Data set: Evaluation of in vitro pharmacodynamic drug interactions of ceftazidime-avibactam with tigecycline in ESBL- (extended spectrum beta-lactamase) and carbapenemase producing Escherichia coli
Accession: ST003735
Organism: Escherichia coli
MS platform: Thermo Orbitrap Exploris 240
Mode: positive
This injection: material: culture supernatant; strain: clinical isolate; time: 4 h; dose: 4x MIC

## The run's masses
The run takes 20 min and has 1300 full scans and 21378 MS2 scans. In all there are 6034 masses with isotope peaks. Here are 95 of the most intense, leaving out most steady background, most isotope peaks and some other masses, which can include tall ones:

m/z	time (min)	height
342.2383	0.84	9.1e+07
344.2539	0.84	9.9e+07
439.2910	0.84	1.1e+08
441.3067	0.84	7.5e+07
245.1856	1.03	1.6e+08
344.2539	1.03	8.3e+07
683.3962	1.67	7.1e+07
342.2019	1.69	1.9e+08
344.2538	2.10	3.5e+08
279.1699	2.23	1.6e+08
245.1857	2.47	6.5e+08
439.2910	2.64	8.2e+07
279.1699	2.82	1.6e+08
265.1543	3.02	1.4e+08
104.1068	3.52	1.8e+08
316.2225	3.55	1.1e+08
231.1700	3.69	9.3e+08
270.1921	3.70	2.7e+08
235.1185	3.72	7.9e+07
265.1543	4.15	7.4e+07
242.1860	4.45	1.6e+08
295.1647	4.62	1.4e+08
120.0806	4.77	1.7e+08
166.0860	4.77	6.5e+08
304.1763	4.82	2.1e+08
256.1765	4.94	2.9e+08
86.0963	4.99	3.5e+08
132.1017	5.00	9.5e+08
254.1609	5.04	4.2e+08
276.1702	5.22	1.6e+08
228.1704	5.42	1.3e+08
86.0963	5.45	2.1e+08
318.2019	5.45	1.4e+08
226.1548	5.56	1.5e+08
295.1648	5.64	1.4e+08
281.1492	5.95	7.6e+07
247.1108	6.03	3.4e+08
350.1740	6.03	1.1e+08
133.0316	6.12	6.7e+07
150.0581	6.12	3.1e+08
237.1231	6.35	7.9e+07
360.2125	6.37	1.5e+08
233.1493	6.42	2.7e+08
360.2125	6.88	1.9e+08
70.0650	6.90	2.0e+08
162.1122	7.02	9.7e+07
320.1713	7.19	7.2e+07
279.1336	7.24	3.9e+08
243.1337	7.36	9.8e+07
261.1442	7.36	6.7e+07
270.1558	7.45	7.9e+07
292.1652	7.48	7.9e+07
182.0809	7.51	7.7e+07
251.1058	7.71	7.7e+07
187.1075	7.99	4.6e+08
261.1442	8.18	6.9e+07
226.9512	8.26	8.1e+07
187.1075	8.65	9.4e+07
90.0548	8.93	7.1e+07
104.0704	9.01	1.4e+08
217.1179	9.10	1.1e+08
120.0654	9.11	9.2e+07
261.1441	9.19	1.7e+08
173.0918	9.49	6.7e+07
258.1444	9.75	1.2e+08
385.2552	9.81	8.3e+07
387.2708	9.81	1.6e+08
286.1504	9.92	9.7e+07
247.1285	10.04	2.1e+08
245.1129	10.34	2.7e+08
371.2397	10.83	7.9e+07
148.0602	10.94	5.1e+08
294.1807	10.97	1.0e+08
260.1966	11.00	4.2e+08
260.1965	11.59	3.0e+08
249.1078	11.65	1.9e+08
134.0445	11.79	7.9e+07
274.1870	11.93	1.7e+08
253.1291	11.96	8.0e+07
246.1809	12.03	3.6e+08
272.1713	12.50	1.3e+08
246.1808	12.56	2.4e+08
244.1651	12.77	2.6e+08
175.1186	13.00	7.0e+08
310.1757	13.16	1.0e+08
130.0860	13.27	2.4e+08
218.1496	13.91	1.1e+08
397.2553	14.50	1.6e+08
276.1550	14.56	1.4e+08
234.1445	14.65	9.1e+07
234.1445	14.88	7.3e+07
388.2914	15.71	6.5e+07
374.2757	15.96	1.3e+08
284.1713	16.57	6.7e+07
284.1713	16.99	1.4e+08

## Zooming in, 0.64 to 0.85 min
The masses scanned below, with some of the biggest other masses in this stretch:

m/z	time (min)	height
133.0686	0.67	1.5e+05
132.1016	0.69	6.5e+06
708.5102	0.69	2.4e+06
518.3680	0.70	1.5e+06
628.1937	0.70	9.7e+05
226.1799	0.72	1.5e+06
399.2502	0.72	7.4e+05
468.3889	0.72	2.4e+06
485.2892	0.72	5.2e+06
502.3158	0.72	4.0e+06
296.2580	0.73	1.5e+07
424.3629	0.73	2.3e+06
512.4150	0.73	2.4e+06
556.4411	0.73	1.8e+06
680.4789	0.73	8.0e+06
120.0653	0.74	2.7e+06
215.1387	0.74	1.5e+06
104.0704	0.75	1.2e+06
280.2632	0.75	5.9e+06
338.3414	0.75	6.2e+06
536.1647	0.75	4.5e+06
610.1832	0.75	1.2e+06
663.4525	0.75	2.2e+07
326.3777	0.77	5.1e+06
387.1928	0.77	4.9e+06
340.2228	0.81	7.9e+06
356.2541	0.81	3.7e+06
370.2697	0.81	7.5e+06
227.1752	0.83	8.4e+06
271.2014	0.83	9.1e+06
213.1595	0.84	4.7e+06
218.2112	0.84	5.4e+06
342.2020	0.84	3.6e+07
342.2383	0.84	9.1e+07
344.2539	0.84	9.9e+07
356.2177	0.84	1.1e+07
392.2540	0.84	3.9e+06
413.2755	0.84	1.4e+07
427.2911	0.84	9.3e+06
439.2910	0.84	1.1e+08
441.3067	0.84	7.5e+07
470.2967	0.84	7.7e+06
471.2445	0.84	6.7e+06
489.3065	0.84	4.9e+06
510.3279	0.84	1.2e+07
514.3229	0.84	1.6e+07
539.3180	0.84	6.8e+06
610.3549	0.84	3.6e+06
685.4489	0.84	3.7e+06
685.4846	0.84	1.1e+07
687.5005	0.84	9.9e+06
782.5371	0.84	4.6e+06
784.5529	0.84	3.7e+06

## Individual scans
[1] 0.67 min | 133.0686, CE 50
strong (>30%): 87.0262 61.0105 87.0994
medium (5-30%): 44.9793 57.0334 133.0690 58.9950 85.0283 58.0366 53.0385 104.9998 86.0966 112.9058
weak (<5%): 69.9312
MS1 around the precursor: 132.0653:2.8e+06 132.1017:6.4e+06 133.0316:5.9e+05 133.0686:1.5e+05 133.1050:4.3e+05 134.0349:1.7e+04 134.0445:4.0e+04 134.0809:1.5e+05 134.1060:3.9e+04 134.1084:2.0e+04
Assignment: Ion formula C5H10NO3+; adduct and structure open. What was isolated is the M+1 isotope of that ion. The spectrum may be mixed.

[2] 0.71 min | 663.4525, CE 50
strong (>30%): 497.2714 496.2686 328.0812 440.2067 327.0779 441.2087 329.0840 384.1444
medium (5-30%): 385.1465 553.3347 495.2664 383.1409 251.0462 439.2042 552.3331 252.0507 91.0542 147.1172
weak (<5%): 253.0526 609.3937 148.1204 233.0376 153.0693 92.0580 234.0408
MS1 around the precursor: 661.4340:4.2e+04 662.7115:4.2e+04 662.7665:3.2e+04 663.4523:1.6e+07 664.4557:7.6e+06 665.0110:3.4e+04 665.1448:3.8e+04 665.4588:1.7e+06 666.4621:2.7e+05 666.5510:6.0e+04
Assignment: Likely formula C42H63O4P ([M+H]+, ion C42H64O4P+). Some main peaks are unassigned, so the spectrum may be mixed.

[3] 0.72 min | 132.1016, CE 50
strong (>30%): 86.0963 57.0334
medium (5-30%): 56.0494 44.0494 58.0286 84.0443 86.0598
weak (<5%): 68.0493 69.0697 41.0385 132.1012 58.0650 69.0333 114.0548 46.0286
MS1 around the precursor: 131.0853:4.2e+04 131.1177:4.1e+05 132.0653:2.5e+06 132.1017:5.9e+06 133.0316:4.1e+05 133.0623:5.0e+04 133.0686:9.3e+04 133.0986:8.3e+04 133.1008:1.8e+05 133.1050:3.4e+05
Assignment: Likely Leucine, CC(C)CC(N)C(=O)O or a close isomer (C6H13NO2, [M+H]+). Class: Carboxylic acids and derivatives.
Peak formulas, by exact mass: m/z 132.1012 C6H14NO2+ precursor; m/z 86.0963 C5H12N+ (loss of CH2O2); m/z 86.0598 C4H8NO+ (loss of C2H6O); m/z 84.0443 C4H6NO+; m/z 69.0697 C5H9+ (loss of CH5NO2); m/z 68.0493 C4H6N+; m/z 58.0286 C2H4NO+ (loss of C4H10O); m/z 57.0334 C3H5O+ (loss of C3H9NO); m/z 56.0494 C3H6N+ (loss of C3H8O2); m/z 44.0494 C2H6N+ (loss of C4H8O2); m/z 41.0385 C3H5+ (loss of C3H9NO2)

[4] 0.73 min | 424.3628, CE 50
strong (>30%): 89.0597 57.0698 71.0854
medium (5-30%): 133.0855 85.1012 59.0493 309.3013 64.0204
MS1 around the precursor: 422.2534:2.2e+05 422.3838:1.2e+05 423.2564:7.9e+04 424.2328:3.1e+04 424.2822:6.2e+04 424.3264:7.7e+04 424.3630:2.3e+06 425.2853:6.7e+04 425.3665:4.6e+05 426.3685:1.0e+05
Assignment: [M+NH4]+ of C22H46O6; a weak lead is Laureth-5, CCCCCCCCCCCCOCCOCCOCCOCCOCCO or something close to it. Class: Organooxygen compounds.
Peak formulas, by exact mass: m/z 85.1012 C6H13+; m/z 71.0854 C5H11+; m/z 59.0493 C3H7O+; m/z 57.0698 C4H9+

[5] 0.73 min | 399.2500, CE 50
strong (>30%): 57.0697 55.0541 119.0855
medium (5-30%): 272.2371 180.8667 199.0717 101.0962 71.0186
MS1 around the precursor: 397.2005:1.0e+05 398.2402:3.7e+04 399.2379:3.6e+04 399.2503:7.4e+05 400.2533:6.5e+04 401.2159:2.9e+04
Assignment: [M+H]+ of C18H39O7P; best candidate, uncertain: Tri(butoxyethyl)phosphate, CCCCOCCOP(=O)(OCCOCCCC)OCCOCCCC.
Peak formulas, by exact mass: m/z 119.0855 C9H11+; m/z 101.0962 C6H13O+; m/z 57.0697 C4H9+; m/z 55.0541 C4H7+
Possible structures for C18H39O7P [M+H]+ (probability): Tri(butoxyethyl)phosphate, CCCCOCCOP(=O)(OCCOCCCC)OCCOCCCC, p=66%; tris[2-(2-methylpropoxy)ethyl] phosphate, CC(C)COCCOP(=O)(OCCOCC(C)C)OCCOCC(C)C, p=7%; not listed, p=27%

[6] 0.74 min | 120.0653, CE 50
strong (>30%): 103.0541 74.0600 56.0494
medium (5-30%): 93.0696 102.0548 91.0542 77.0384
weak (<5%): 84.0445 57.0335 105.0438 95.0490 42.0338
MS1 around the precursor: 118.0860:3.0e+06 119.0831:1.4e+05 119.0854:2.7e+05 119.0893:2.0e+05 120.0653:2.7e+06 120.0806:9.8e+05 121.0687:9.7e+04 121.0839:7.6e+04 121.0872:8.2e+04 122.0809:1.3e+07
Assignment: Ion formula C4H10NO3+; adduct and structure open. Class: Carboxylic acids and derivatives.
Peak formulas, by exact mass: m/z 102.0548 C4H8NO2+ (loss of H2O); m/z 84.0445 C4H6NO+ (loss of 2 H2O); m/z 74.0600 C3H8NO+ (loss of CH2O2); m/z 56.0494 C3H6N+ (loss of CH2O2 + H2O)

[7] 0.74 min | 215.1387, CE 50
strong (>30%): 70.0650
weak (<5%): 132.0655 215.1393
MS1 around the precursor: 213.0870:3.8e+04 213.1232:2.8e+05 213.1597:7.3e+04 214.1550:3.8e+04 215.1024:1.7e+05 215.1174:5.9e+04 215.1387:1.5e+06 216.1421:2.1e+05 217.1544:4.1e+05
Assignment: Likely H-Pro-Val-OH, CC(C)C(NC(=O)C1CCCN1)C(=O)O or a close isomer (C10H18N2O3, [M+H]+). Class: Carboxylic acids and derivatives.
Peak formulas, by exact mass: m/z 215.1393 C10H19N2O3+ precursor; m/z 132.0655 C5H10NO3+ (loss of C5H9N); m/z 70.0650 C4H8N+ (loss of C6H11NO3)

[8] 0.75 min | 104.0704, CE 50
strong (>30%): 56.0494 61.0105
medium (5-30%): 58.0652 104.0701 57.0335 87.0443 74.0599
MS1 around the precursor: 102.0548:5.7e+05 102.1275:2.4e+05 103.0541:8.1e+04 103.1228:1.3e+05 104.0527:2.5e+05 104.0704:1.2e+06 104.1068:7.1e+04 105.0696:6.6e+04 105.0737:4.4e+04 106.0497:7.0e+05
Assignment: Likely formula C4H9NO2 ([M+H]+, ion C4H10NO2+).
Peak formulas, by exact mass: m/z 104.0701 C4H10NO2+ precursor; m/z 87.0443 C4H7O2+ (loss of NH3); m/z 74.0599 C3H8NO+ (loss of CH2O); m/z 58.0652 C3H8N+ (loss of CH2O2); m/z 57.0335 C3H5O+ (loss of CH5NO); m/z 56.0494 C3H6N+ (loss of CH4O2)
Possible structures for C4H9NO2 [M+H]+ (probability): (3-aminooxetan-3-yl)methanol, NC1(CO)COC1, p=11%; not listed, p=89%

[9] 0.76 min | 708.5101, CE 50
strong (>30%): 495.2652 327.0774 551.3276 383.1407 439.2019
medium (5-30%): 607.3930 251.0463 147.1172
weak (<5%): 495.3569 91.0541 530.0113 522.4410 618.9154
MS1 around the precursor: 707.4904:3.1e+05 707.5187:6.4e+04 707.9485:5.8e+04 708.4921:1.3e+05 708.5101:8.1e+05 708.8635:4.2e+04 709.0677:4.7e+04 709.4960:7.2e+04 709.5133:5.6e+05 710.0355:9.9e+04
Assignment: Candidate ion formulas, none certain: C44H71NO4P+, score 0.19. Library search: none.

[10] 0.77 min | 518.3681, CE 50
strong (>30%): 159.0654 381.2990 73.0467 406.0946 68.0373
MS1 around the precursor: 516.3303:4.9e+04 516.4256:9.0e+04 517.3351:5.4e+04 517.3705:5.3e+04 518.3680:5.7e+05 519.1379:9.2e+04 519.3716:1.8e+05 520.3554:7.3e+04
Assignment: Ion formula probably C27H52NO8+.
Peak formulas, by exact mass: m/z 381.2990 C23H41O4+ (loss of C4H11NO4); m/z 159.0654 C7H11O4+
Possible structures for C27H48O8 [M+NH4]+ (probability): 2,3-diacetyloxypropyl 9-acetyloxyoctadecanoate, CCCCCCCCCC(CCCCCCCC(=O)OCC(COC(C)=O)OC(C)=O)OC(C)=O, p=15%; 1,3-diacetyloxypropan-2-yl 10-acetyloxyoctadecanoate, CCCCCCCCC(CCCCCCCCC(=O)OC(COC(C)=O)COC(C)=O)OC(C)=O, p=4%; 2,3-diacetyloxypropyl 10-acetyloxyoctadecanoate, CCCCCCCCC(CCCCCCCCC(=O)OCC(COC(C)=O)OC(C)=O)OC(C)=O, p=3%; 1,3-diacetyloxypropan-2-yl 9-acetyloxyoctadecanoate, CCCCCCCCCC(CCCCCCCC(=O)OC(COC(C)=O)COC(C)=O)OC(C)=O, p=3%; not listed, p=75%

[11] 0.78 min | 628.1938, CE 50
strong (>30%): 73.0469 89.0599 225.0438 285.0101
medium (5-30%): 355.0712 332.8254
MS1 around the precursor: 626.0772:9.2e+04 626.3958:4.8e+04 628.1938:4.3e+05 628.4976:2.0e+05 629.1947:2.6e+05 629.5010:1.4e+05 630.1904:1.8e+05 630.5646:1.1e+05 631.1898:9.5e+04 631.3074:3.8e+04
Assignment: Likely siloxane background ion.

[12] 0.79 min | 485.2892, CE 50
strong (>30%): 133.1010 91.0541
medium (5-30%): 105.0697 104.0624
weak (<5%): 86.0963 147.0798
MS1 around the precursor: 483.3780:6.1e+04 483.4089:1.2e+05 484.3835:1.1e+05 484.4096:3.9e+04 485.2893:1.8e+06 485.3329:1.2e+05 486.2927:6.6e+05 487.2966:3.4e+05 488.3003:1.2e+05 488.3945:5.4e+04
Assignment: Likely CCCc1ccc(C2OC(C(O)CO)C3OC(c4ccc(CCC)cc4)OC(CCC)C3O2)cc1 (C29H40O6, [M+H]+). Class: Benzene and substituted derivatives.
Peak formulas, by exact mass: m/z 133.1010 C10H13+; m/z 105.0697 C8H9+; m/z 91.0541 C7H7+ benzyl/tropylium
Possible structures for C29H40O6 [M+H]+ (probability): CCCc1ccc(C2OC(C(O)CO)C3OC(c4ccc(CCC)cc4)OC(CCC)C3O2)cc1, p=87%; not listed, p=13%

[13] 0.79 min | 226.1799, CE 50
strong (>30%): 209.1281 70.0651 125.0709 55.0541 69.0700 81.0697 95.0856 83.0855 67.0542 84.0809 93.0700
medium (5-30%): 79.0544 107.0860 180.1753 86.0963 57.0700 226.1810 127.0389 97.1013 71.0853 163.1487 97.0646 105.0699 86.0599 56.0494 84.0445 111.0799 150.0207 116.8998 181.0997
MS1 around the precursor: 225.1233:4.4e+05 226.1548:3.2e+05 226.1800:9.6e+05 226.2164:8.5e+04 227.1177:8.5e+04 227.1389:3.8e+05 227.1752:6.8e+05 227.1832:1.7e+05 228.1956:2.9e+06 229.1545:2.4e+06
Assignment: Ion formula probably C13H24NO2+.
Peak formulas, by exact mass: m/z 226.1810 C13H24NO2+ precursor; m/z 180.1753 C12H22N+ (loss of CH2O2); m/z 163.1487 C12H19+ (loss of CH5NO2); m/z 111.0799 C7H11O+ (loss of C6H13NO); m/z 107.0860 C8H11+ (loss of C5H13NO2); m/z 105.0699 C8H9+; m/z 97.1013 C7H13+ (loss of C6H11NO2); m/z 97.0646 C6H9O+ (loss of C7H15NO); m/z 95.0856 C7H11+ (loss of C6H13NO2); m/z 93.0700 C7H9+ (loss of C6H15NO2); m/z 86.0963 C5H12N+ (loss of C8H12O2); m/z 86.0599 C4H8NO+ (loss of C9H16O); m/z 84.0809 C5H10N+ (loss of C8H14O2); m/z 84.0445 C4H6NO+ (loss of C9H18O); m/z 83.0855 C6H11+ (loss of C7H13NO2); m/z 81.0697 C6H9+ (loss of C7H15NO2); m/z 79.0544 C6H7+ (loss of C7H17NO2); m/z 71.0853 C5H11+ (loss of C8H13NO2); m/z 70.0651 C4H8N+ (loss of C9H16O2); m/z 69.0700 C5H9+ (loss of C8H15NO2); m/z 67.0542 C5H7+ (loss of C8H17NO2); m/z 57.0700 C4H9+ (loss of C9H15NO2); m/z 56.0494 C3H6N+ (loss of C10H18O2); m/z 55.0541 C4H7+ (loss of C9H17NO2)

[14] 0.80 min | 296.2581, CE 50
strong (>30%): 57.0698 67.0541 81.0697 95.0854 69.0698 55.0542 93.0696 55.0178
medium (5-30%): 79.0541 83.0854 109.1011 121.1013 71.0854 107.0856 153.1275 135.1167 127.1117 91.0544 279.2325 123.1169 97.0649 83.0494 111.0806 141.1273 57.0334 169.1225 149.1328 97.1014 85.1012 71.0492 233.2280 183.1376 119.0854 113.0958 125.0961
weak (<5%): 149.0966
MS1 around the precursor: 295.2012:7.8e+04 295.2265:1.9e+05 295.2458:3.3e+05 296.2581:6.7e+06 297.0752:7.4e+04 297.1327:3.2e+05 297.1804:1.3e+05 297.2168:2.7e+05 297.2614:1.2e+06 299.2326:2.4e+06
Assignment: Ion formula C18H34NO2+; adduct and structure open.
Peak formulas, by exact mass: m/z 279.2325 C18H31O2+ (loss of NH3); m/z 183.1376 C11H19O2+ (loss of C7H15N); m/z 169.1225 C10H17O2+ (loss of C8H17N); m/z 153.1275 C10H17O+ (loss of C8H17NO); m/z 149.1328 C11H17+ (loss of C7H17NO2); m/z 149.0966 C10H13O+; m/z 141.1273 C9H17O+ (loss of C9H17NO); m/z 135.1167 C10H15+ (loss of C8H19NO2); m/z 127.1117 C8H15O+ (loss of C10H19NO); m/z 125.0961 C8H13O+ (loss of C10H21NO); m/z 123.1169 C9H15+ (loss of C9H19NO2); m/z 121.1013 C9H13+ (loss of C9H21NO2); m/z 119.0854 C9H11+; m/z 113.0958 C7H13O+ (loss of C11H21NO); m/z 111.0806 C7H11O+ (loss of C11H23NO); m/z 109.1011 C8H13+ (loss of C10H21NO2); m/z 107.0856 C8H11+ (loss of C10H23NO2); m/z 97.1014 C7H13+ (loss of C11H21NO2); m/z 97.0649 C6H9O+ (loss of C12H25NO); m/z 95.0854 C7H11+; m/z 93.0696 C7H9+; m/z 91.0544 C7H7+; m/z 85.1012 C6H13+; m/z 83.0854 C6H11+; m/z 83.0494 C5H7O+; m/z 81.0697 C6H9+; m/z 79.0541 C6H7+; m/z 71.0854 C5H11+; m/z 71.0492 C4H7O+; m/z 69.0698 C5H9+; m/z 67.0541 C5H7+; m/z 57.0698 C4H9+; m/z 57.0334 C3H5O+; m/z 55.0542 C4H7+; m/z 55.0178 C3H3O+

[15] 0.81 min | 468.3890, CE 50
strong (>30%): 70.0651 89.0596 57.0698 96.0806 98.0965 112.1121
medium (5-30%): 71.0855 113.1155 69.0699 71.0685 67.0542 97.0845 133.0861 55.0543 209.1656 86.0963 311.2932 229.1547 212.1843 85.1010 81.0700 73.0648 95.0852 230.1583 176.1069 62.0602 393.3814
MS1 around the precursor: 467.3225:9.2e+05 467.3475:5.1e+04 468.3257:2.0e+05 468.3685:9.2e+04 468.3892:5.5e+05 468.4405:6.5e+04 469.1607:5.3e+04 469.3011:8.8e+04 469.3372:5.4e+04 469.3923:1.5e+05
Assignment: Ion formula C24H54NO7+; adduct and structure open. Class: Organooxygen compounds. A better scan would help confirm this.
Peak formulas, by exact mass: m/z 176.1069 C11H14NO+; m/z 95.0852 C7H11+; m/z 85.1010 C6H13+; m/z 81.0700 C6H9+; m/z 73.0648 C4H9O+; m/z 71.0855 C5H11+; m/z 69.0699 C5H9+; m/z 67.0542 C5H7+; m/z 57.0698 C4H9+; m/z 55.0543 C4H7+

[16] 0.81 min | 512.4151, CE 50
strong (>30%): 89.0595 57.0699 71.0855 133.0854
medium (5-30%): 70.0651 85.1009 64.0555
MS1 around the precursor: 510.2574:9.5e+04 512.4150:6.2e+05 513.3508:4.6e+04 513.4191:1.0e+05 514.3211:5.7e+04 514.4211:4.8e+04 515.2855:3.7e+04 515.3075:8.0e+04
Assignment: Ion formula C26H58NO8+; adduct and structure open. Class: Organooxygen compounds.
Peak formulas, by exact mass: m/z 133.0854 C6H13O3+; m/z 89.0595 C4H9O2+; m/z 85.1009 C6H13+; m/z 71.0855 C5H11+; m/z 57.0699 C4H9+

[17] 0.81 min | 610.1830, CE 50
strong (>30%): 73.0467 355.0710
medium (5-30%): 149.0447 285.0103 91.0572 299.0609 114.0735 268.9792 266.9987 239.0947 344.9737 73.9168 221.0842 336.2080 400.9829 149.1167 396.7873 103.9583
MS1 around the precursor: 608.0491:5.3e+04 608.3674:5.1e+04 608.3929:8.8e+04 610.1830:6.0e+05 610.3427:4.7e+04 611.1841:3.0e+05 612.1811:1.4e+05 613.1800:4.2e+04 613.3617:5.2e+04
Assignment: Likely siloxane background ion.

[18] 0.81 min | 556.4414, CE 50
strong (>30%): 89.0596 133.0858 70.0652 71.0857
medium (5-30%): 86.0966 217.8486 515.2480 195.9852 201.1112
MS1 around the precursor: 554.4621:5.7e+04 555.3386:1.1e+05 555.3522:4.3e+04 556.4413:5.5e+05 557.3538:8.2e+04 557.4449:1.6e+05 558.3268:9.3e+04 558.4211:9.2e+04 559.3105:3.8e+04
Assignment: Ion formula C28H62NO9+; adduct and structure open. Class: Organooxygen compounds.
Peak formulas, by exact mass: m/z 201.1112 C10H17O4+; m/z 133.0858 C6H13O3+; m/z 89.0596 C4H9O2+; m/z 71.0857 C5H11+

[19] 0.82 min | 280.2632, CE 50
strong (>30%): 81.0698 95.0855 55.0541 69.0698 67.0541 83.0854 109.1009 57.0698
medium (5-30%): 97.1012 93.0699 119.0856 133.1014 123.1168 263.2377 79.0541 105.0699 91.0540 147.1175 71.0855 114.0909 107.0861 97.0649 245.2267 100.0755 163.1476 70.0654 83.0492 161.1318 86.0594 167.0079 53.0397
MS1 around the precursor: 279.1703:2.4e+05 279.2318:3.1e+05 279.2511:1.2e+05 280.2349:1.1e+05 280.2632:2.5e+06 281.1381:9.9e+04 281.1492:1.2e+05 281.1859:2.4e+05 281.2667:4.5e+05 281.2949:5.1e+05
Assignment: A weak lead: FA 18:2 amide, C18H33NO, [M+H]+.
Peak formulas, by exact mass: m/z 263.2377 C18H31O+ (loss of NH3); m/z 245.2267 C18H29+ (loss of H2O + NH3); m/z 163.1476 C12H19+ (loss of C6H15NO); m/z 147.1175 C11H15+; m/z 133.1014 C10H13+; m/z 123.1168 C9H15+ (loss of C9H19NO); m/z 119.0856 C9H11+; m/z 114.0909 C6H12NO+ (loss of C12H22); m/z 109.1009 C8H13+ (loss of C10H21NO); m/z 107.0861 C8H11+ (loss of C10H23NO); m/z 105.0699 C8H9+; m/z 100.0755 C5H10NO+ (loss of C13H24); m/z 97.1012 C7H13+ (loss of C11H21NO); m/z 97.0649 C6H9O+ (loss of C12H25N); m/z 95.0855 C7H11+ (loss of C11H23NO); m/z 93.0699 C7H9+ (loss of C11H25NO); m/z 91.0540 C7H7+; m/z 86.0594 C4H8NO+ (loss of C14H26); m/z 83.0854 C6H11+ (loss of C12H23NO); m/z 83.0492 C5H7O+ (loss of C13H27N); m/z 81.0698 C6H9+ (loss of C12H25NO); m/z 79.0541 C6H7+; m/z 71.0855 C5H11+; m/z 70.0654 C4H8N+; m/z 69.0698 C5H9+; m/z 67.0541 C5H7+; m/z 57.0698 C4H9+; m/z 55.0541 C4H7+

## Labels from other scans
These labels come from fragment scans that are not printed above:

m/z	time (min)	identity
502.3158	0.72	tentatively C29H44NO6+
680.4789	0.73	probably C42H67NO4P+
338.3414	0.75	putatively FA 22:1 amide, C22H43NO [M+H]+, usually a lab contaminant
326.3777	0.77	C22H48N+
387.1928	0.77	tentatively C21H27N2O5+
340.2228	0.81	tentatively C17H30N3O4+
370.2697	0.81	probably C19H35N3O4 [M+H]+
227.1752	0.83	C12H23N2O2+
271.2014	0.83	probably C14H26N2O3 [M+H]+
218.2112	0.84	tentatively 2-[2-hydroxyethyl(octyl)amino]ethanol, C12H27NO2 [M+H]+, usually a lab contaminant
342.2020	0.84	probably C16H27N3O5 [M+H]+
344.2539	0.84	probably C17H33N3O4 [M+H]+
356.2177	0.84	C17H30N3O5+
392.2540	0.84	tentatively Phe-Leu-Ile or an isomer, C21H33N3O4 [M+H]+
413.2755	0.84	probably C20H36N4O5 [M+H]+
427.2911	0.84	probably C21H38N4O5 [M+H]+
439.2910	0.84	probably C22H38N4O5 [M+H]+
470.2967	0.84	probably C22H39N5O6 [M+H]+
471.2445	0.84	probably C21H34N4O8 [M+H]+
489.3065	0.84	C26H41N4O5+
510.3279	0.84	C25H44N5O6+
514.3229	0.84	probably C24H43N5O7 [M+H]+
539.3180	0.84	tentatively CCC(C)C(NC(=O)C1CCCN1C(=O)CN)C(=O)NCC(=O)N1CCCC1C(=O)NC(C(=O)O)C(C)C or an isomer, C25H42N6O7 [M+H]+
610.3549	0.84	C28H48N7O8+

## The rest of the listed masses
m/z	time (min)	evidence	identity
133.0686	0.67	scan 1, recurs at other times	perhaps an isotope peak of C5H10NO3+ (perhaps background, or a peak's tail)
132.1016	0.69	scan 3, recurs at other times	likely Leucine or an isomer, C6H13NO2 [M+H]+ (perhaps background, or a peak's tail)
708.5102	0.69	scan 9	unassigned
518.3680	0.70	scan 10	tentatively C27H52NO8+
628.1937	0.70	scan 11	probably a siloxane background ion
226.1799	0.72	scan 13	tentatively C13H24NO2+
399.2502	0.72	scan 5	tentatively Tri(butoxyethyl)phosphate, C18H39O7P [M+H]+, usually a lab contaminant
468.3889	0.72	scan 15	probably C24H54NO7+
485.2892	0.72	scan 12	likely CCCc1ccc(C2OC(C(O)CO)C3OC(c4ccc(CCC)cc4)OC(CCC)C3O2)cc1, C29H40O6 [M+H]+
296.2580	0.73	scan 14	C18H34NO2+
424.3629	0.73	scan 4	tentatively Laureth-5 or an isomer, C22H46O6 [M+NH4]+, usually a lab contaminant
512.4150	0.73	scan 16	C26H58NO8+
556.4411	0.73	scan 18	C28H62NO9+
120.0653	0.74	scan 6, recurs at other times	C4H10NO3+ (perhaps background, or a peak's tail)
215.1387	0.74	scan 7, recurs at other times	likely H-Pro-Val-OH or an isomer, C10H18N2O3 [M+H]+ (perhaps background, or a peak's tail)
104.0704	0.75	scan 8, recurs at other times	probably C4H9NO2 [M+H]+ (perhaps background, or a peak's tail)
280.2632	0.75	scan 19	tentatively FA 18:2 amide, C18H33NO [M+H]+
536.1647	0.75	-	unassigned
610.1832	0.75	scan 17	probably a siloxane background ion
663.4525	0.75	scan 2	probably C42H63O4P [M+H]+ (the spectrum may be mixed)
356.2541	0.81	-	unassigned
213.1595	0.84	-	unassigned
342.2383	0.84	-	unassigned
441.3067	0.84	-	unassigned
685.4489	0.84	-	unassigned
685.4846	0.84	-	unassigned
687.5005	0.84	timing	probably [2M+H]+ of the molecule that gives 344.2539 (C17H33N3O4)
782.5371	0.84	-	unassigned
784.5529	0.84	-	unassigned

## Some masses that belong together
- At 0.84 min, 2 masses probably come from one molecule, C17H33N3O4: 344.2539 [M+H]+ and 687.5005 [2M+H]+.